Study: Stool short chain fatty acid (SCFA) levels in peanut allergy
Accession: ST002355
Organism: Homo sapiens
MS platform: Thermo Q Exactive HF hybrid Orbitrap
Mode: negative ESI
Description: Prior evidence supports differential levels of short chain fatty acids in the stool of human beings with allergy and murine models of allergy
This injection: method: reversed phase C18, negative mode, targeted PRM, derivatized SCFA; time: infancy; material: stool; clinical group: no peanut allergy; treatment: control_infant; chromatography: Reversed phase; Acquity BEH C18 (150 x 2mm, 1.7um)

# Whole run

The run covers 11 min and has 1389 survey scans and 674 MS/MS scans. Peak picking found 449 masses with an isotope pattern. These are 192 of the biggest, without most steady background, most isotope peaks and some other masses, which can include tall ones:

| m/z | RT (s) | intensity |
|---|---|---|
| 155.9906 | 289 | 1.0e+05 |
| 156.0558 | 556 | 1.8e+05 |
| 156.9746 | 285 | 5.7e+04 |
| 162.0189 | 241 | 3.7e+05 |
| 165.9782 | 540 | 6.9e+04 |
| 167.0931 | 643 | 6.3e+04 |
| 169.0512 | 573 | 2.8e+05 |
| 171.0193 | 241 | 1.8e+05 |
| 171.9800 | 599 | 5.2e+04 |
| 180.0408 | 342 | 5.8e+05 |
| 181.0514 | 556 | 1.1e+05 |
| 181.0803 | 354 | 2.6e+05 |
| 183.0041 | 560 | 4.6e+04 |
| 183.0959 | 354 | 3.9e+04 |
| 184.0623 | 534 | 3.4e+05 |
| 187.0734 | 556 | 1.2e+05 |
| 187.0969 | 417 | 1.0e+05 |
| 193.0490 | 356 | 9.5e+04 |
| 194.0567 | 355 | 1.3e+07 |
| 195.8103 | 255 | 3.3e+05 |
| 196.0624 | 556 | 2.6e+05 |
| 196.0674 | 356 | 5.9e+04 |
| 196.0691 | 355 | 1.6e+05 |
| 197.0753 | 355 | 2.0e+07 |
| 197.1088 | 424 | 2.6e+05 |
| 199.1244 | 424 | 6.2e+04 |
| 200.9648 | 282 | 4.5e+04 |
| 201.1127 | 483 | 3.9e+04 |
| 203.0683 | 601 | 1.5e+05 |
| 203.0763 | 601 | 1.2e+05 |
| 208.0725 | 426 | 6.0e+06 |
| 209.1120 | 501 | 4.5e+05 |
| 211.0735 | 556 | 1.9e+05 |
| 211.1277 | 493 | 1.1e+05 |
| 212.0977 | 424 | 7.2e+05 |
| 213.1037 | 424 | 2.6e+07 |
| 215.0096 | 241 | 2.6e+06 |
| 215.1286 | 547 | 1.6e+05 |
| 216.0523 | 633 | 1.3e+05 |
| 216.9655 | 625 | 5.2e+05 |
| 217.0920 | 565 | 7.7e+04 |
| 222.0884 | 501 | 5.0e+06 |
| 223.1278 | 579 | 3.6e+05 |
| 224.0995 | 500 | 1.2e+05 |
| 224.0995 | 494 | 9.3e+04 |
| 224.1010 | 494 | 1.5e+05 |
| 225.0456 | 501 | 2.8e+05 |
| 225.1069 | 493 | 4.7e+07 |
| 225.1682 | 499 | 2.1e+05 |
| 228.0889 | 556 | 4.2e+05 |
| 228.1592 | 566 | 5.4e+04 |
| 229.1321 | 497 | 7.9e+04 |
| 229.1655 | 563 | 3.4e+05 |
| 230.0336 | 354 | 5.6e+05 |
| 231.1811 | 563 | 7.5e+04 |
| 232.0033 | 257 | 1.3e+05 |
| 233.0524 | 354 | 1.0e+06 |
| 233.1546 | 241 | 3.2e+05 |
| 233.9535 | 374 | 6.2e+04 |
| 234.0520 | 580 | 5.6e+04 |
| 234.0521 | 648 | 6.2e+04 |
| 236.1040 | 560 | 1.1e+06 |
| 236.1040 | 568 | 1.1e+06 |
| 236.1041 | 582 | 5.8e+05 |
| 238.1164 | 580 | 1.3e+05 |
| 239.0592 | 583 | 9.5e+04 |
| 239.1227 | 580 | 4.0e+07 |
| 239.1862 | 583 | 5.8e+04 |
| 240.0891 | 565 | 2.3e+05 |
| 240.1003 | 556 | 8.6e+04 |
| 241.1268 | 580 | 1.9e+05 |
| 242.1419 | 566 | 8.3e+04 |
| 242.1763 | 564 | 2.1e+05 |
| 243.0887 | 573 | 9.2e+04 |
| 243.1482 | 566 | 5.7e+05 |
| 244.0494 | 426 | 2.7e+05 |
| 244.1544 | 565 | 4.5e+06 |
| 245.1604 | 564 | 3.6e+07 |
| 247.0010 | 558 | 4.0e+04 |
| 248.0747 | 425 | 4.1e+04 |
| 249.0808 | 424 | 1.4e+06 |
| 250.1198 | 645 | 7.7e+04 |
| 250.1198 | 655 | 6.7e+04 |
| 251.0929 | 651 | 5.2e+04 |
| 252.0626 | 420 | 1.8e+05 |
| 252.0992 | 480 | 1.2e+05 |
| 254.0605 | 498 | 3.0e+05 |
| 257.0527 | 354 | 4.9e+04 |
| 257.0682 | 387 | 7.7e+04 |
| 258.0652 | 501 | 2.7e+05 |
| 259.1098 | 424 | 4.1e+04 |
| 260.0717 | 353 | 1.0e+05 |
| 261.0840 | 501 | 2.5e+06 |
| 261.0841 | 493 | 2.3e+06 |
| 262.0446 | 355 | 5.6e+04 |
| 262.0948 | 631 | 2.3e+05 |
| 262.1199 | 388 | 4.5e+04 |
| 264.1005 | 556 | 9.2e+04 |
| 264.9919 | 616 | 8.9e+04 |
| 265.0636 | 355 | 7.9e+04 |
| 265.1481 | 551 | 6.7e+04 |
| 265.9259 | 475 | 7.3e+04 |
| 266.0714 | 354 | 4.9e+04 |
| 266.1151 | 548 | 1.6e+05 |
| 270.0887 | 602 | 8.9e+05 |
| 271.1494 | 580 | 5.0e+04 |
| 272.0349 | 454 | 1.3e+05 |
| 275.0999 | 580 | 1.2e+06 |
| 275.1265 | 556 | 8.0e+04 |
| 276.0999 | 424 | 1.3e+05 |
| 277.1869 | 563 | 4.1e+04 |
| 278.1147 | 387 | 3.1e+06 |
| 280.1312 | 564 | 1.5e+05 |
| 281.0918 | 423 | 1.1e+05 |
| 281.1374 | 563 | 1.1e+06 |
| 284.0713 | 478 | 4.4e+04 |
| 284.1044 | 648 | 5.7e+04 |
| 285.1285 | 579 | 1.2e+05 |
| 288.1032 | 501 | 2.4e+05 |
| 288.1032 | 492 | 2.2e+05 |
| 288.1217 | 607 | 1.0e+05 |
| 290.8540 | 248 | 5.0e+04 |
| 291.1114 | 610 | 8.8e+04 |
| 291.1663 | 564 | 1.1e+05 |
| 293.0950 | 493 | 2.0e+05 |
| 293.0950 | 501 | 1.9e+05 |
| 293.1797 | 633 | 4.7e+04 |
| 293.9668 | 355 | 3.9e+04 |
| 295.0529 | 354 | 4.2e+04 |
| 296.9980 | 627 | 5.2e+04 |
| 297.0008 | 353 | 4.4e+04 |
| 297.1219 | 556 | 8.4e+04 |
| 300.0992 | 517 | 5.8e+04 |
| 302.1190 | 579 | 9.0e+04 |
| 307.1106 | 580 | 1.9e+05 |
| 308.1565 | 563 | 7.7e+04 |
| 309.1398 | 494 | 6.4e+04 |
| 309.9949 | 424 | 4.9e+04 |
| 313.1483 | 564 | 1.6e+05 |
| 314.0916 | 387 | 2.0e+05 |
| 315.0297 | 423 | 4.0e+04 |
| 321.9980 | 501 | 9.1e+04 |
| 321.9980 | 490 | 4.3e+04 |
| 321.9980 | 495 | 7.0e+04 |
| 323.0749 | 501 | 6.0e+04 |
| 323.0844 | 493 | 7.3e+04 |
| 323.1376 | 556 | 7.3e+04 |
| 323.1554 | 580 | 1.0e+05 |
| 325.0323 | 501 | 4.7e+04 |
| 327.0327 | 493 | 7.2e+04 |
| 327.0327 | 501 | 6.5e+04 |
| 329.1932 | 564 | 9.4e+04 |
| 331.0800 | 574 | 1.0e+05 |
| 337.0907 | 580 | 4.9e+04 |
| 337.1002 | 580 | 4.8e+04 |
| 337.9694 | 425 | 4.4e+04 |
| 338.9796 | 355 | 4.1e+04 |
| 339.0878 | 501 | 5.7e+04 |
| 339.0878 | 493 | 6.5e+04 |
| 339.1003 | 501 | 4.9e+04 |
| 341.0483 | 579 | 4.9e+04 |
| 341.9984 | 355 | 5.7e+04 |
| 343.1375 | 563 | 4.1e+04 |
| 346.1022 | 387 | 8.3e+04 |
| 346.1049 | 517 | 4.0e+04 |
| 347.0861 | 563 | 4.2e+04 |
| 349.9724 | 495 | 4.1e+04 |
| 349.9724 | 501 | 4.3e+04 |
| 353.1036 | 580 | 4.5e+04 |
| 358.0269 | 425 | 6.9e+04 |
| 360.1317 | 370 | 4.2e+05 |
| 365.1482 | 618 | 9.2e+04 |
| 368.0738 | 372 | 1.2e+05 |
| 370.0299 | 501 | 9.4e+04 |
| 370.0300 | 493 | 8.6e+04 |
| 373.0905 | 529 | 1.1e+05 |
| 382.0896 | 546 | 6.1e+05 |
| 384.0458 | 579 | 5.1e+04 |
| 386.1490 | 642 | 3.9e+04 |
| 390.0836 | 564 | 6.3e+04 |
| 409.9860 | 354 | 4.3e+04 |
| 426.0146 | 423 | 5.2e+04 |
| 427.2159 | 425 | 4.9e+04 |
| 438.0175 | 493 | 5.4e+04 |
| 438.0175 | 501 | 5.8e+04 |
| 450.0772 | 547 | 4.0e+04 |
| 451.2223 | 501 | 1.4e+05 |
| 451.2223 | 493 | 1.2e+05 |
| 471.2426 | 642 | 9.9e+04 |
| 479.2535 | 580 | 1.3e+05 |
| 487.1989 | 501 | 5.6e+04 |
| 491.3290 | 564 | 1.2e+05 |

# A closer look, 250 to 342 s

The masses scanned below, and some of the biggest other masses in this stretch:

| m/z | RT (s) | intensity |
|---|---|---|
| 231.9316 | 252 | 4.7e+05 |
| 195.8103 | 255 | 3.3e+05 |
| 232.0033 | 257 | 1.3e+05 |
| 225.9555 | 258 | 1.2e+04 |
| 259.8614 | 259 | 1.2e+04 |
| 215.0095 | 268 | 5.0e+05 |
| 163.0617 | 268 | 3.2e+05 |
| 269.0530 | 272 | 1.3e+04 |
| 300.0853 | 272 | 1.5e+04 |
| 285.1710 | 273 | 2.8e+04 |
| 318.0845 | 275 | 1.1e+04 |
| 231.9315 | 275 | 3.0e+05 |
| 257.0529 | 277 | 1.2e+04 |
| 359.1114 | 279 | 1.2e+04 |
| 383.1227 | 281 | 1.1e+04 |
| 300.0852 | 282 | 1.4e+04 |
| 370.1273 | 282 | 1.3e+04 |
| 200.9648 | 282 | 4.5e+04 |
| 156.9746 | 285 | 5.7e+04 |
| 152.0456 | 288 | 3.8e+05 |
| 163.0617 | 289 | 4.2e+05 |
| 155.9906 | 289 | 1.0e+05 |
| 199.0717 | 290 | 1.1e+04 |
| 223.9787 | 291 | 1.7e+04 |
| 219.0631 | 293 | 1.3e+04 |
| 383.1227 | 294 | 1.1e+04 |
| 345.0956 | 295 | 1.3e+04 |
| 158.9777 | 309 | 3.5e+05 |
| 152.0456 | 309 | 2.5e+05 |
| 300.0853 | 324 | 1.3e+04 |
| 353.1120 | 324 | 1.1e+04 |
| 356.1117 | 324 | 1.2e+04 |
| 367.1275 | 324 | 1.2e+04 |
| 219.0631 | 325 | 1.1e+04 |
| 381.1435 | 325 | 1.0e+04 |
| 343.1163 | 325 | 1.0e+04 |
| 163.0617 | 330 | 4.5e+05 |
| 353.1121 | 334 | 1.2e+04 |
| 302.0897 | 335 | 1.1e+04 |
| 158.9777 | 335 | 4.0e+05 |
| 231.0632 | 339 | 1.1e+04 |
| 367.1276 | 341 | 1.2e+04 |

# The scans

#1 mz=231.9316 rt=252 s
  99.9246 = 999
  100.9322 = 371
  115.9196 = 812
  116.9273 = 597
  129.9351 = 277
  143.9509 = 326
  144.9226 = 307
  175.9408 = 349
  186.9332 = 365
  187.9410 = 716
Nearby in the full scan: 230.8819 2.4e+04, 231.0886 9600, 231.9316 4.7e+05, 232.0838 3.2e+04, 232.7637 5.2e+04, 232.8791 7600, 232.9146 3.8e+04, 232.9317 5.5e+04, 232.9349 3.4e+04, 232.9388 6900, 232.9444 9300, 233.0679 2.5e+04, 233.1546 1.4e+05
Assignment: Likely inorganic or metal-containing ion. (p = 0.80)

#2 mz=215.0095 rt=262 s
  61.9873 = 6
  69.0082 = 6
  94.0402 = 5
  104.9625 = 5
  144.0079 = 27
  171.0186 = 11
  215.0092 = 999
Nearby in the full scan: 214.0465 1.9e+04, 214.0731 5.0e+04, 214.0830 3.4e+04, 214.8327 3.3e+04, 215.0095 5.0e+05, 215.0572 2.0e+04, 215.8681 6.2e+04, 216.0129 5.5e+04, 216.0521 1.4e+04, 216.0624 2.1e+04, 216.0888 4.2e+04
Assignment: Ion formula C10H3N2O4-; adduct and structure open. This scan alone may not settle the call. (p = 0.98)

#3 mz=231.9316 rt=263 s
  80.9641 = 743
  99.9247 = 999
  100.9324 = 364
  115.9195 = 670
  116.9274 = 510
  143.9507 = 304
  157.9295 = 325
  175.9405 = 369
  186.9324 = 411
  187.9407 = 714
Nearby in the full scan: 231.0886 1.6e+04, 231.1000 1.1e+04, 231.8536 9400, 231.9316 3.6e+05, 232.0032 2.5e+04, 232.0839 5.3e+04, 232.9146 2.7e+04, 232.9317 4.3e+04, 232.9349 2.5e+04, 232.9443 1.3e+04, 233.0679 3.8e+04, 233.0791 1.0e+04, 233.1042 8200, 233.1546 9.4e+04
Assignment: Likely inorganic or metal-containing ion. (p = 0.80)

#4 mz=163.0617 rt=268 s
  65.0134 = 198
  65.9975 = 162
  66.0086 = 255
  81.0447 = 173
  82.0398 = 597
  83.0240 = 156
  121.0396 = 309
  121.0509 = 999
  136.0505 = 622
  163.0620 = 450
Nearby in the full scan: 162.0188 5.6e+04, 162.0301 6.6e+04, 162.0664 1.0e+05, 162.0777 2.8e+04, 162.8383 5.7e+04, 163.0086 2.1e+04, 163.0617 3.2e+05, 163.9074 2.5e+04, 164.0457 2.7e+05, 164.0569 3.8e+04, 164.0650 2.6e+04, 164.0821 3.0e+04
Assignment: Tentative composition C7H7N4O-. The call may need more than this one scan. (p = 0.64).
Assigned peaks:
- 65.0134: C3HN2- loss of C4H6N2O
- 65.9975: C3NO- loss of C4H7N3
- 81.0447: C4H5N2- loss of C3H2N2O
- 82.0398: C3H4N3- loss of C4H3NO
- 83.0240: C3H3N2O- loss of C4H4N2
- 121.0396: C6H5N2O- loss of CH2N2
- 121.0509: C5H5N4- loss of C2H2O
- 136.0505: C6H6N3O- loss of HCN
- 163.0620: C7H7N4O- precursor

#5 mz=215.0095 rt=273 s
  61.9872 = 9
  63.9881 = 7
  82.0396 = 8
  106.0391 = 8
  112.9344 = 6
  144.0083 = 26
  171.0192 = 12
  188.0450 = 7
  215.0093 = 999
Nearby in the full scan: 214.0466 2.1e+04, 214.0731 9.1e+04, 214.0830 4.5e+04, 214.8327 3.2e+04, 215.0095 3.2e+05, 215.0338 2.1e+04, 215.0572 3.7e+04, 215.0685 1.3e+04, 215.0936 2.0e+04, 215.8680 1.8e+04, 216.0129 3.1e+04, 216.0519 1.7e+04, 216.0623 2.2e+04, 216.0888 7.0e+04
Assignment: Ion formula C10H3N2O4-; adduct and structure open. This scan alone may not settle the call.

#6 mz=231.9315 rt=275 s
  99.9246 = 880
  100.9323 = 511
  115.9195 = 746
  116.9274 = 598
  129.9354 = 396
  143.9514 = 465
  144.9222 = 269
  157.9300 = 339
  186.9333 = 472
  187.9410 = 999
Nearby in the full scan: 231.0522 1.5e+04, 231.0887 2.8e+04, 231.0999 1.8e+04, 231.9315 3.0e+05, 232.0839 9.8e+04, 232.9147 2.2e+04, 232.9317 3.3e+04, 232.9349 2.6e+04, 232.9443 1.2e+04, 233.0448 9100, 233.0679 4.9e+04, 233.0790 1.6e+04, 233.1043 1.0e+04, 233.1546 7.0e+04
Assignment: Likely inorganic or metal-containing ion. (p = 0.80)

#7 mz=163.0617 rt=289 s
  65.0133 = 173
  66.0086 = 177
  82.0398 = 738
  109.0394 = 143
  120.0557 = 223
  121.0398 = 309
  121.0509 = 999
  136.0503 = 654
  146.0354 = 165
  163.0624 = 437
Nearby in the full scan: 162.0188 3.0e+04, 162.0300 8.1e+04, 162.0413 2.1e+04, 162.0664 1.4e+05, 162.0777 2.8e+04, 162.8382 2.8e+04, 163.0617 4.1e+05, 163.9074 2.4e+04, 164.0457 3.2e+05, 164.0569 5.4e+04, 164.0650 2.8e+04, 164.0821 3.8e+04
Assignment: Tentative composition C7H7N4O-. The call may need more than this one scan. (p = 0.56).
Assigned peaks:
- 65.0133: C3HN2- loss of C4H6N2O
- 82.0398: C3H4N3- loss of C4H3NO
- 109.0394: C5H5N2O- loss of C2H2N2
- 120.0557: C6H6N3- loss of HNCO
- 121.0398: C6H5N2O- loss of CH2N2
- 121.0509: C5H5N4- loss of C2H2O
- 136.0503: C6H6N3O- loss of HCN
- 146.0354: C7H4N3O- loss of NH3
- 163.0624: C7H7N4O- precursor

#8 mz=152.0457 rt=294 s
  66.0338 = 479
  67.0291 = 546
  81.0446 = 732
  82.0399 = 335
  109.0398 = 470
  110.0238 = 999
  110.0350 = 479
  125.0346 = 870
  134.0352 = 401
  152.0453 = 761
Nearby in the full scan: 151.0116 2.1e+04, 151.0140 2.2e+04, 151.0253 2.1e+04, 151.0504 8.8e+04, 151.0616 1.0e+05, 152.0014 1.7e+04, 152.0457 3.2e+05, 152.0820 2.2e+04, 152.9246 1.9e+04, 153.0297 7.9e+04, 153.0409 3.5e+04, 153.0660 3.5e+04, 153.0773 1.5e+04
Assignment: Tentative composition C6H6N3O2-. (p = 0.77).
Assigned peaks:
- 66.0338: C4H4N- loss of C2H2N2O2
- 67.0291: C3H3N2- loss of C3H3NO2
- 81.0446: C4H5N2- loss of C2HNO2
- 82.0399: C3H4N3- loss of C3H2O2
- 109.0398: C5H5N2O- loss of HNCO
- 110.0238: C5H4NO2- loss of CH2N2
- 110.0350: C4H4N3O- loss of C2H2O
- 125.0346: C5H5N2O2- loss of HCN
- 134.0352: C6H4N3O- loss of H2O
- 152.0453: C6H6N3O2- precursor

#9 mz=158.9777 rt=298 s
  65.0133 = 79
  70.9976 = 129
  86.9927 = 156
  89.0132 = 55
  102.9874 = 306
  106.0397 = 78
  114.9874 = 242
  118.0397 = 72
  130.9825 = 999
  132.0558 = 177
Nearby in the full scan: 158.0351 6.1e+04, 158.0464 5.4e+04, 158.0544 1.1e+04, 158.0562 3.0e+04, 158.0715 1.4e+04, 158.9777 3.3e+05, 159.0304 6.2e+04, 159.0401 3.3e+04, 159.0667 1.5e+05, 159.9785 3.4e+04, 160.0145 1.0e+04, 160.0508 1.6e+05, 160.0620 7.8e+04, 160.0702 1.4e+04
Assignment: Reads as magnesium adduct ion (MgC2N4O2Na-). (p = 0.54)

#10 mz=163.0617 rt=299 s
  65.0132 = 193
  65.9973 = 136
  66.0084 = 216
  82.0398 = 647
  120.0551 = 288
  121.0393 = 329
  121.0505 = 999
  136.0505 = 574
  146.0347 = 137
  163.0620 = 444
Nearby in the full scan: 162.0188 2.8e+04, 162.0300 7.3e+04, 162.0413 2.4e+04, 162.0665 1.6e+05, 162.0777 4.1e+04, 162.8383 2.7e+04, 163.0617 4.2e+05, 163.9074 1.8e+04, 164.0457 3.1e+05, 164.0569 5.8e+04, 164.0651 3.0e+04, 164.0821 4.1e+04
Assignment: Tentative composition C7H7N4O-. The call may need more than this one scan. (p = 0.69).
Assigned peaks:
- 82.0398: C3H4N3- loss of C4H3NO
- 121.0393: C6H5N2O- loss of CH2N2
- 121.0505: C5H5N4- loss of C2H2O
- 136.0505: C6H6N3O- loss of HCN
- 146.0347: C7H4N3O- loss of NH3
- 163.0620: C7H7N4O- precursor

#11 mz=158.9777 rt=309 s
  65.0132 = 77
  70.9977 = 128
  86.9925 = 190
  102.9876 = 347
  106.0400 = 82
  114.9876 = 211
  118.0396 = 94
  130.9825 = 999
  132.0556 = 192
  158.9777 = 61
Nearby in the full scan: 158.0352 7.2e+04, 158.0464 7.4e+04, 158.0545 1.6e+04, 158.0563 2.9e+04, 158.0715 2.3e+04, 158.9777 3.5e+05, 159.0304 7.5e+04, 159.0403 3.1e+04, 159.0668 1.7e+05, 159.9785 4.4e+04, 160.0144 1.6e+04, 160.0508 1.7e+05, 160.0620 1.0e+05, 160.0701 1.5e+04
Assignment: Reads as magnesium adduct ion (MgC2N4O2Na-). (p = 0.54)

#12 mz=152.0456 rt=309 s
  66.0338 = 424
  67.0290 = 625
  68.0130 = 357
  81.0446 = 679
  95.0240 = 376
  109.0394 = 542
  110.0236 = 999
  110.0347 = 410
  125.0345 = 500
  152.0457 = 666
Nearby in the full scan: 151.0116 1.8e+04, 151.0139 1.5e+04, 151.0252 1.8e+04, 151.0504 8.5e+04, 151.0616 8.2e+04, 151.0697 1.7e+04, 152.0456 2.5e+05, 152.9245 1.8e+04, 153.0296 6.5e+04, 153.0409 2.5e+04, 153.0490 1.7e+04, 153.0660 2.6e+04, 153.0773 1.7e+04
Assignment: Tentative composition C6H6N3O2-. (p = 0.77).
Assigned peaks:
- 66.0338: C4H4N- loss of C2H2N2O2
- 67.0290: C3H3N2- loss of C3H3NO2
- 68.0130: C3H2NO- loss of C3H4N2O
- 81.0446: C4H5N2- loss of C2HNO2
- 95.0240: C4H3N2O- loss of C2H3NO
- 109.0394: C5H5N2O- loss of HNCO
- 110.0236: C5H4NO2- loss of CH2N2
- 110.0347: C4H4N3O- loss of C2H2O
- 125.0345: C5H5N2O2- loss of HCN
- 152.0457: C6H6N3O2- precursor

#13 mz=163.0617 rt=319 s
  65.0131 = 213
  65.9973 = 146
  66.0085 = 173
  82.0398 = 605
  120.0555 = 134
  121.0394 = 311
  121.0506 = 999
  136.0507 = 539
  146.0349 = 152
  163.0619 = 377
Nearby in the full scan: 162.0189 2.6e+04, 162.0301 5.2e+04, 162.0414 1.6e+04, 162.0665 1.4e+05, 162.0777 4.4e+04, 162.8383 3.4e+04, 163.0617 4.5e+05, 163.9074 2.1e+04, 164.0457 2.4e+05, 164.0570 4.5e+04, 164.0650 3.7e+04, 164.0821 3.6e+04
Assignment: Tentative composition C7H7N4O-. The call may need more than this one scan. (p = 0.56).
Assigned peaks:
- 82.0398: C3H4N3- loss of C4H3NO
- 120.0555: C6H6N3- loss of HNCO
- 121.0394: C6H5N2O- loss of CH2N2
- 121.0506: C5H5N4- loss of C2H2O
- 136.0507: C6H6N3O- loss of HCN
- 146.0349: C7H4N3O- loss of NH3
- 163.0619: C7H7N4O- precursor

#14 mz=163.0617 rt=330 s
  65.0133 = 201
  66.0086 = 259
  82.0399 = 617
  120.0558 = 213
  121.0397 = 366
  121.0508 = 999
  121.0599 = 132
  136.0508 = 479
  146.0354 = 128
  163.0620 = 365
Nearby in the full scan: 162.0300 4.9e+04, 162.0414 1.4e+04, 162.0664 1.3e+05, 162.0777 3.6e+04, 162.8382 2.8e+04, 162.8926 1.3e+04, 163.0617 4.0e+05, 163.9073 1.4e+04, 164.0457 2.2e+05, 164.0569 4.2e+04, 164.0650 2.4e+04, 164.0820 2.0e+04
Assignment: Tentative composition C7H7N4O-. The call may need more than this one scan. (p = 0.62).
Assigned peaks:
- 65.0133: C3HN2- loss of C4H6N2O
- 82.0399: C3H4N3- loss of C4H3NO
- 120.0558: C6H6N3- loss of HNCO
- 121.0397: C6H5N2O- loss of CH2N2
- 121.0508: C5H5N4- loss of C2H2O
- 136.0508: C6H6N3O- loss of HCN
- 146.0354: C7H4N3O- loss of NH3
- 163.0620: C7H7N4O- precursor

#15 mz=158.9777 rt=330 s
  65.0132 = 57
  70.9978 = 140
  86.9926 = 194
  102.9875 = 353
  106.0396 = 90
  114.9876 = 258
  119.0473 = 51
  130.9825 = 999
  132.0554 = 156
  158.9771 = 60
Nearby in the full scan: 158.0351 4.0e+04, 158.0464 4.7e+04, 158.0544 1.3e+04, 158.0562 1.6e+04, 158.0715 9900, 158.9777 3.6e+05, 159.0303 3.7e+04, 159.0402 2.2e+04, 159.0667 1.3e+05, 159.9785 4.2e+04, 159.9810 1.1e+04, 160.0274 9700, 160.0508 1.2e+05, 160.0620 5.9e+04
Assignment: Reads as magnesium adduct ion (MgC2N4O2Na-). (p = 0.54)

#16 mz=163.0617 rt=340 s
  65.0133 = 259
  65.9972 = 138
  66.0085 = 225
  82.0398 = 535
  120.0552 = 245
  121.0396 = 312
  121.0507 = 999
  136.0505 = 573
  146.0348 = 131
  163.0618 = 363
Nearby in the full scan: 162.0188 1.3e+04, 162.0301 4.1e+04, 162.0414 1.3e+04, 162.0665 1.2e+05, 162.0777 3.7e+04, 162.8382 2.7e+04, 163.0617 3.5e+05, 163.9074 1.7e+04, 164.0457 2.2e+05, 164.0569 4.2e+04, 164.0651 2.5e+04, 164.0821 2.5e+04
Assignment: Tentative composition C7H7N4O-. The call may need more than this one scan. (p = 0.61).
Assigned peaks:
- 65.0133: C3HN2- loss of C4H6N2O
- 82.0398: C3H4N3- loss of C4H3NO
- 121.0396: C6H5N2O- loss of CH2N2
- 121.0507: C5H5N4- loss of C2H2O
- 136.0505: C6H6N3O- loss of HCN
- 146.0348: C7H4N3O- loss of NH3
- 163.0618: C7H7N4O- precursor

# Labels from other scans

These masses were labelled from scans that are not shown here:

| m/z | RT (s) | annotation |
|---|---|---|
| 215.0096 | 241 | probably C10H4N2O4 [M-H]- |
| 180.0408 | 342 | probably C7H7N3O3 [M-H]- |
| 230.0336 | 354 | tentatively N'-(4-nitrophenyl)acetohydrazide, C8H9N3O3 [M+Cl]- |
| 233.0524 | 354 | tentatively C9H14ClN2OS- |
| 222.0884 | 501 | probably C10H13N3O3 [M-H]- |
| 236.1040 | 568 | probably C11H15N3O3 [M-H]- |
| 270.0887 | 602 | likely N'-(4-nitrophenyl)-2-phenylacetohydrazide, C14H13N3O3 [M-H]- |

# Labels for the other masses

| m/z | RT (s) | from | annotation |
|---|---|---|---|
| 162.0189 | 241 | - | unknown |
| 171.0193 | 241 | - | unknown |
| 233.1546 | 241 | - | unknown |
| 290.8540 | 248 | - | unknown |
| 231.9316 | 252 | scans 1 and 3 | probably an inorganic or metal-containing ion |
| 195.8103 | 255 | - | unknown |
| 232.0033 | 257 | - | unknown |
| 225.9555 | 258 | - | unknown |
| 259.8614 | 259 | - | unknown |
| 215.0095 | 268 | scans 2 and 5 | probably C10H3N2O4- |
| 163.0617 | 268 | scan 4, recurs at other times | tentatively C7H7N4O- (perhaps background, or a peak's tail) |
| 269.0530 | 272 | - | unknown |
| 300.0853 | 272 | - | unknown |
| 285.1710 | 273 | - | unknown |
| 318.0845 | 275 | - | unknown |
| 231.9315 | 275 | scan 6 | probably an inorganic or metal-containing ion |
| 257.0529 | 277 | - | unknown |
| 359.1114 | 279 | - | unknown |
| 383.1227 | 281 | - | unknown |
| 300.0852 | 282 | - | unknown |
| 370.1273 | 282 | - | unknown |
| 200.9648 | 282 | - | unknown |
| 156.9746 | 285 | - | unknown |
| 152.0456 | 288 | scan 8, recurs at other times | tentatively C6H6N3O2- (perhaps background, or a peak's tail) |
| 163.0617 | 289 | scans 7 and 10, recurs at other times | tentatively C7H7N4O- (perhaps background, or a peak's tail) |
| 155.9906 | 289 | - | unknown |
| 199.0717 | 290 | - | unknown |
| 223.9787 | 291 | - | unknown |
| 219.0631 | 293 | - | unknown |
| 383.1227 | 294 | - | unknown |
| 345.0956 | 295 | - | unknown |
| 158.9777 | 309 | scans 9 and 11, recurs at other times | probably a magnesium adduct ion (perhaps background, or a peak's tail) |
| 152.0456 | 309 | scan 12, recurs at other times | tentatively C6H6N3O2- (perhaps background, or a peak's tail) |
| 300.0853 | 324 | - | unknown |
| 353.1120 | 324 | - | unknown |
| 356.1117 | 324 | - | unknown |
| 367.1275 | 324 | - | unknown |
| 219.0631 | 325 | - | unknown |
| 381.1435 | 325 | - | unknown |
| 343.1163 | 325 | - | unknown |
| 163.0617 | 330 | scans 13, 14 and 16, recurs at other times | tentatively C7H7N4O- (perhaps background, or a peak's tail) |
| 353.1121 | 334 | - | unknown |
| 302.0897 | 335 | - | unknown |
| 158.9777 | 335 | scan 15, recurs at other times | probably a magnesium adduct ion (perhaps background, or a peak's tail) |
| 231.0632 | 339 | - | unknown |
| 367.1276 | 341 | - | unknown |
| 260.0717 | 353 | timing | probably [M+NO3]- of the molecule that gives 233.0524 (tentatively C9H14N2OS) |
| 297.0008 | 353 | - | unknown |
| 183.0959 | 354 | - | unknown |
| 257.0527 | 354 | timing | probably [M+NO3]- of the molecule that gives 230.0336 (tentatively N'-(4-nitrophenyl)acetohydrazide) |
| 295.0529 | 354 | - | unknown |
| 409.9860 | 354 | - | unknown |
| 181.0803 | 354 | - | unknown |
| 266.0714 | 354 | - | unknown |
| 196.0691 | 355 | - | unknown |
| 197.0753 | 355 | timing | probably [M-H]- of the molecule that gives 233.0524 (tentatively C9H14N2OS) |
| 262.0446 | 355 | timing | probably [M-H+HCOONa]- of the molecule that gives 230.0336 (tentatively N'-(4-nitrophenyl)acetohydrazide) |
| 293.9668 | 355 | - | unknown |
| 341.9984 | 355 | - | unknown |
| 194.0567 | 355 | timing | probably [M-H]- of the molecule that gives 230.0336 (tentatively N'-(4-nitrophenyl)acetohydrazide) |
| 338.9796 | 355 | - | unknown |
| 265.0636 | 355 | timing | probably [M-H+HCOONa]- of the molecule that gives 233.0524 (tentatively C9H14N2OS) |
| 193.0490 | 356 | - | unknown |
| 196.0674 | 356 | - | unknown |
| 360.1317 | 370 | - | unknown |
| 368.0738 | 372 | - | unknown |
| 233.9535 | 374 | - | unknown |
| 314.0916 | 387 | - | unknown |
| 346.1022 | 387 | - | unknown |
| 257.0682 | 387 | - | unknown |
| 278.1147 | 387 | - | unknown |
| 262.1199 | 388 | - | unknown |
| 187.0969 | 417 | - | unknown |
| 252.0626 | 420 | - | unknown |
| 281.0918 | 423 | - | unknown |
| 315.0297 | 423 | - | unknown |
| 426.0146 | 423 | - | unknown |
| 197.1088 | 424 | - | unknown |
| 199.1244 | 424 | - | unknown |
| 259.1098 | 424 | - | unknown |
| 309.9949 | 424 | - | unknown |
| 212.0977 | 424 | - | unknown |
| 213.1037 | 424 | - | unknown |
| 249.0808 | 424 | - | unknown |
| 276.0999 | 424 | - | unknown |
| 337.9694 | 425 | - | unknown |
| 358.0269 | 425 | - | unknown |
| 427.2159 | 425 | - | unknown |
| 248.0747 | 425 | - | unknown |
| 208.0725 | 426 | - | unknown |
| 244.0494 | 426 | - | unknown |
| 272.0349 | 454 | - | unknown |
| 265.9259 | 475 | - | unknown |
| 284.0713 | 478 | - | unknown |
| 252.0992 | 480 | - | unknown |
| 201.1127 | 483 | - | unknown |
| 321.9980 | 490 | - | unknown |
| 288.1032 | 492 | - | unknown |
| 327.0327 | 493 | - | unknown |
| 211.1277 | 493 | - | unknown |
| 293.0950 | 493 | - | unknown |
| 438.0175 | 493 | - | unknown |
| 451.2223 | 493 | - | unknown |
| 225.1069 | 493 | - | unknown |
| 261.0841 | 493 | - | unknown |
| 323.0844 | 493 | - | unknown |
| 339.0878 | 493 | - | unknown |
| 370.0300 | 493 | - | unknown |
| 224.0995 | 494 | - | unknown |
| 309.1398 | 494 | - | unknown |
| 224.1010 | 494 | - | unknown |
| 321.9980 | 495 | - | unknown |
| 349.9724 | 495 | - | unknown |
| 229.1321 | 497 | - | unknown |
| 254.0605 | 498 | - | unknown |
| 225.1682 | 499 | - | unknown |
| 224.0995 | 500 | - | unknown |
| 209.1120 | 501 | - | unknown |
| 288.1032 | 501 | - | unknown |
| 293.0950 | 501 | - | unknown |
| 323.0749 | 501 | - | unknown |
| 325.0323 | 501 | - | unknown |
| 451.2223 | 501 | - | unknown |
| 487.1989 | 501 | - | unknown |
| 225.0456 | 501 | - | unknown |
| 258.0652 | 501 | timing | probably [M+Cl]- of the molecule that gives 222.0884 (C10H13N3O3) |
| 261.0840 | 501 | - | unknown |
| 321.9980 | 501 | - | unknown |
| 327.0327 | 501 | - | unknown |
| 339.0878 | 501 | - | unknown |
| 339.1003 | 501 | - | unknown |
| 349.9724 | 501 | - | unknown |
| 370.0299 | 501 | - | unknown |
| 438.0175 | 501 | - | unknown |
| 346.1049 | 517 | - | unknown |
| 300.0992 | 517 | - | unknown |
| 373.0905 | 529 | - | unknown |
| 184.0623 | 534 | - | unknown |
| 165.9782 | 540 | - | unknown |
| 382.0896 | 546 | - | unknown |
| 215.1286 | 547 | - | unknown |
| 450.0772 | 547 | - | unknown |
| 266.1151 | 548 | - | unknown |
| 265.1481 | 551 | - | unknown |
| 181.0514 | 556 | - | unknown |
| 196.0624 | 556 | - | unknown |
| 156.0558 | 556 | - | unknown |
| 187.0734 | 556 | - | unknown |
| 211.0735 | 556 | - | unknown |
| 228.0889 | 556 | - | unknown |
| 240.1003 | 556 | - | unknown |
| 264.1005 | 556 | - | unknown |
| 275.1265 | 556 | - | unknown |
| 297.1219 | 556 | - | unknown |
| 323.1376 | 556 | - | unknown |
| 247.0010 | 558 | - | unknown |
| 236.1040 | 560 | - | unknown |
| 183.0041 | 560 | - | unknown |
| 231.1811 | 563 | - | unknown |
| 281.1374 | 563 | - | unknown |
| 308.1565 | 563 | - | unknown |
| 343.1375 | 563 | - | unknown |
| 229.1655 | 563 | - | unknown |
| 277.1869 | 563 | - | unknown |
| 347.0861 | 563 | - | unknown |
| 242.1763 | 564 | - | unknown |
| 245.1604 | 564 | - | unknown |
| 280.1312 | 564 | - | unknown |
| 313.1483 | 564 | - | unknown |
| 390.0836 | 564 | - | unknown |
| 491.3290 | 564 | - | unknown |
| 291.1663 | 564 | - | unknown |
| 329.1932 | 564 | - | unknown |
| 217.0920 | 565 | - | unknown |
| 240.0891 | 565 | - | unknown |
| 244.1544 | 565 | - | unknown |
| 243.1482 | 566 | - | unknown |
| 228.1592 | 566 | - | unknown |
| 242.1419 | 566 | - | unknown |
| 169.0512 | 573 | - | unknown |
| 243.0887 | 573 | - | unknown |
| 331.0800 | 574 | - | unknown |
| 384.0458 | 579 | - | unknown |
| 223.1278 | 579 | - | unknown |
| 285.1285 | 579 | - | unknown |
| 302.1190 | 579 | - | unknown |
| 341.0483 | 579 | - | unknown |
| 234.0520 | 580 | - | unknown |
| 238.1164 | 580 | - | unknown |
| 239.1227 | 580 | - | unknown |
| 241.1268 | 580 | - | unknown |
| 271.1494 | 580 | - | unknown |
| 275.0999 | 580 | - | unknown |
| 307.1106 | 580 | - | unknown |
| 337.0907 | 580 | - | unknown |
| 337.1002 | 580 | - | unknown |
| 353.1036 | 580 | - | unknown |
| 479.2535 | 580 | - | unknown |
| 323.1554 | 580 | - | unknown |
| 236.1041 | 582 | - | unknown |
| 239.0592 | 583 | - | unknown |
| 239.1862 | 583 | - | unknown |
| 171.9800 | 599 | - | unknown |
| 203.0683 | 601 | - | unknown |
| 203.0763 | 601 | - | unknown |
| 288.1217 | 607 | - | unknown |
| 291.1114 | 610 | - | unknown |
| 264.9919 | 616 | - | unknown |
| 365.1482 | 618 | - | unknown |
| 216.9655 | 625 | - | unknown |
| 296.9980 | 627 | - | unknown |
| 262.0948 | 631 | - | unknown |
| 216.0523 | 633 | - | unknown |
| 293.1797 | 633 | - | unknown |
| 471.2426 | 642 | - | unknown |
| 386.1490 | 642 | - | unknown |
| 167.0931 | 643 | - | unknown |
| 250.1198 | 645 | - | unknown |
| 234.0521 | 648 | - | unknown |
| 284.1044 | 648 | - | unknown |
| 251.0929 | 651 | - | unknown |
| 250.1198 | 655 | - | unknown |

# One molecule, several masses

- At 354 s, 4 masses probably come from one molecule, tentatively N'-(4-nitrophenyl)acetohydrazide (C8H9N3O3): 230.0336 [M+Cl]-, 194.0567 [M-H]-, 257.0527 [M+NO3]- and 262.0446 [M-H+HCOONa]-.
- At 354 s, 4 masses probably come from one molecule, C9H14N2OS: 233.0524 [M+Cl]-, 197.0753 [M-H]-, 260.0717 [M+NO3]- and 265.0636 [M-H+HCOONa]-.
- At 501 s, 2 masses probably come from one molecule, C10H13N3O3: 222.0884 [M-H]- and 258.0652 [M+Cl]-.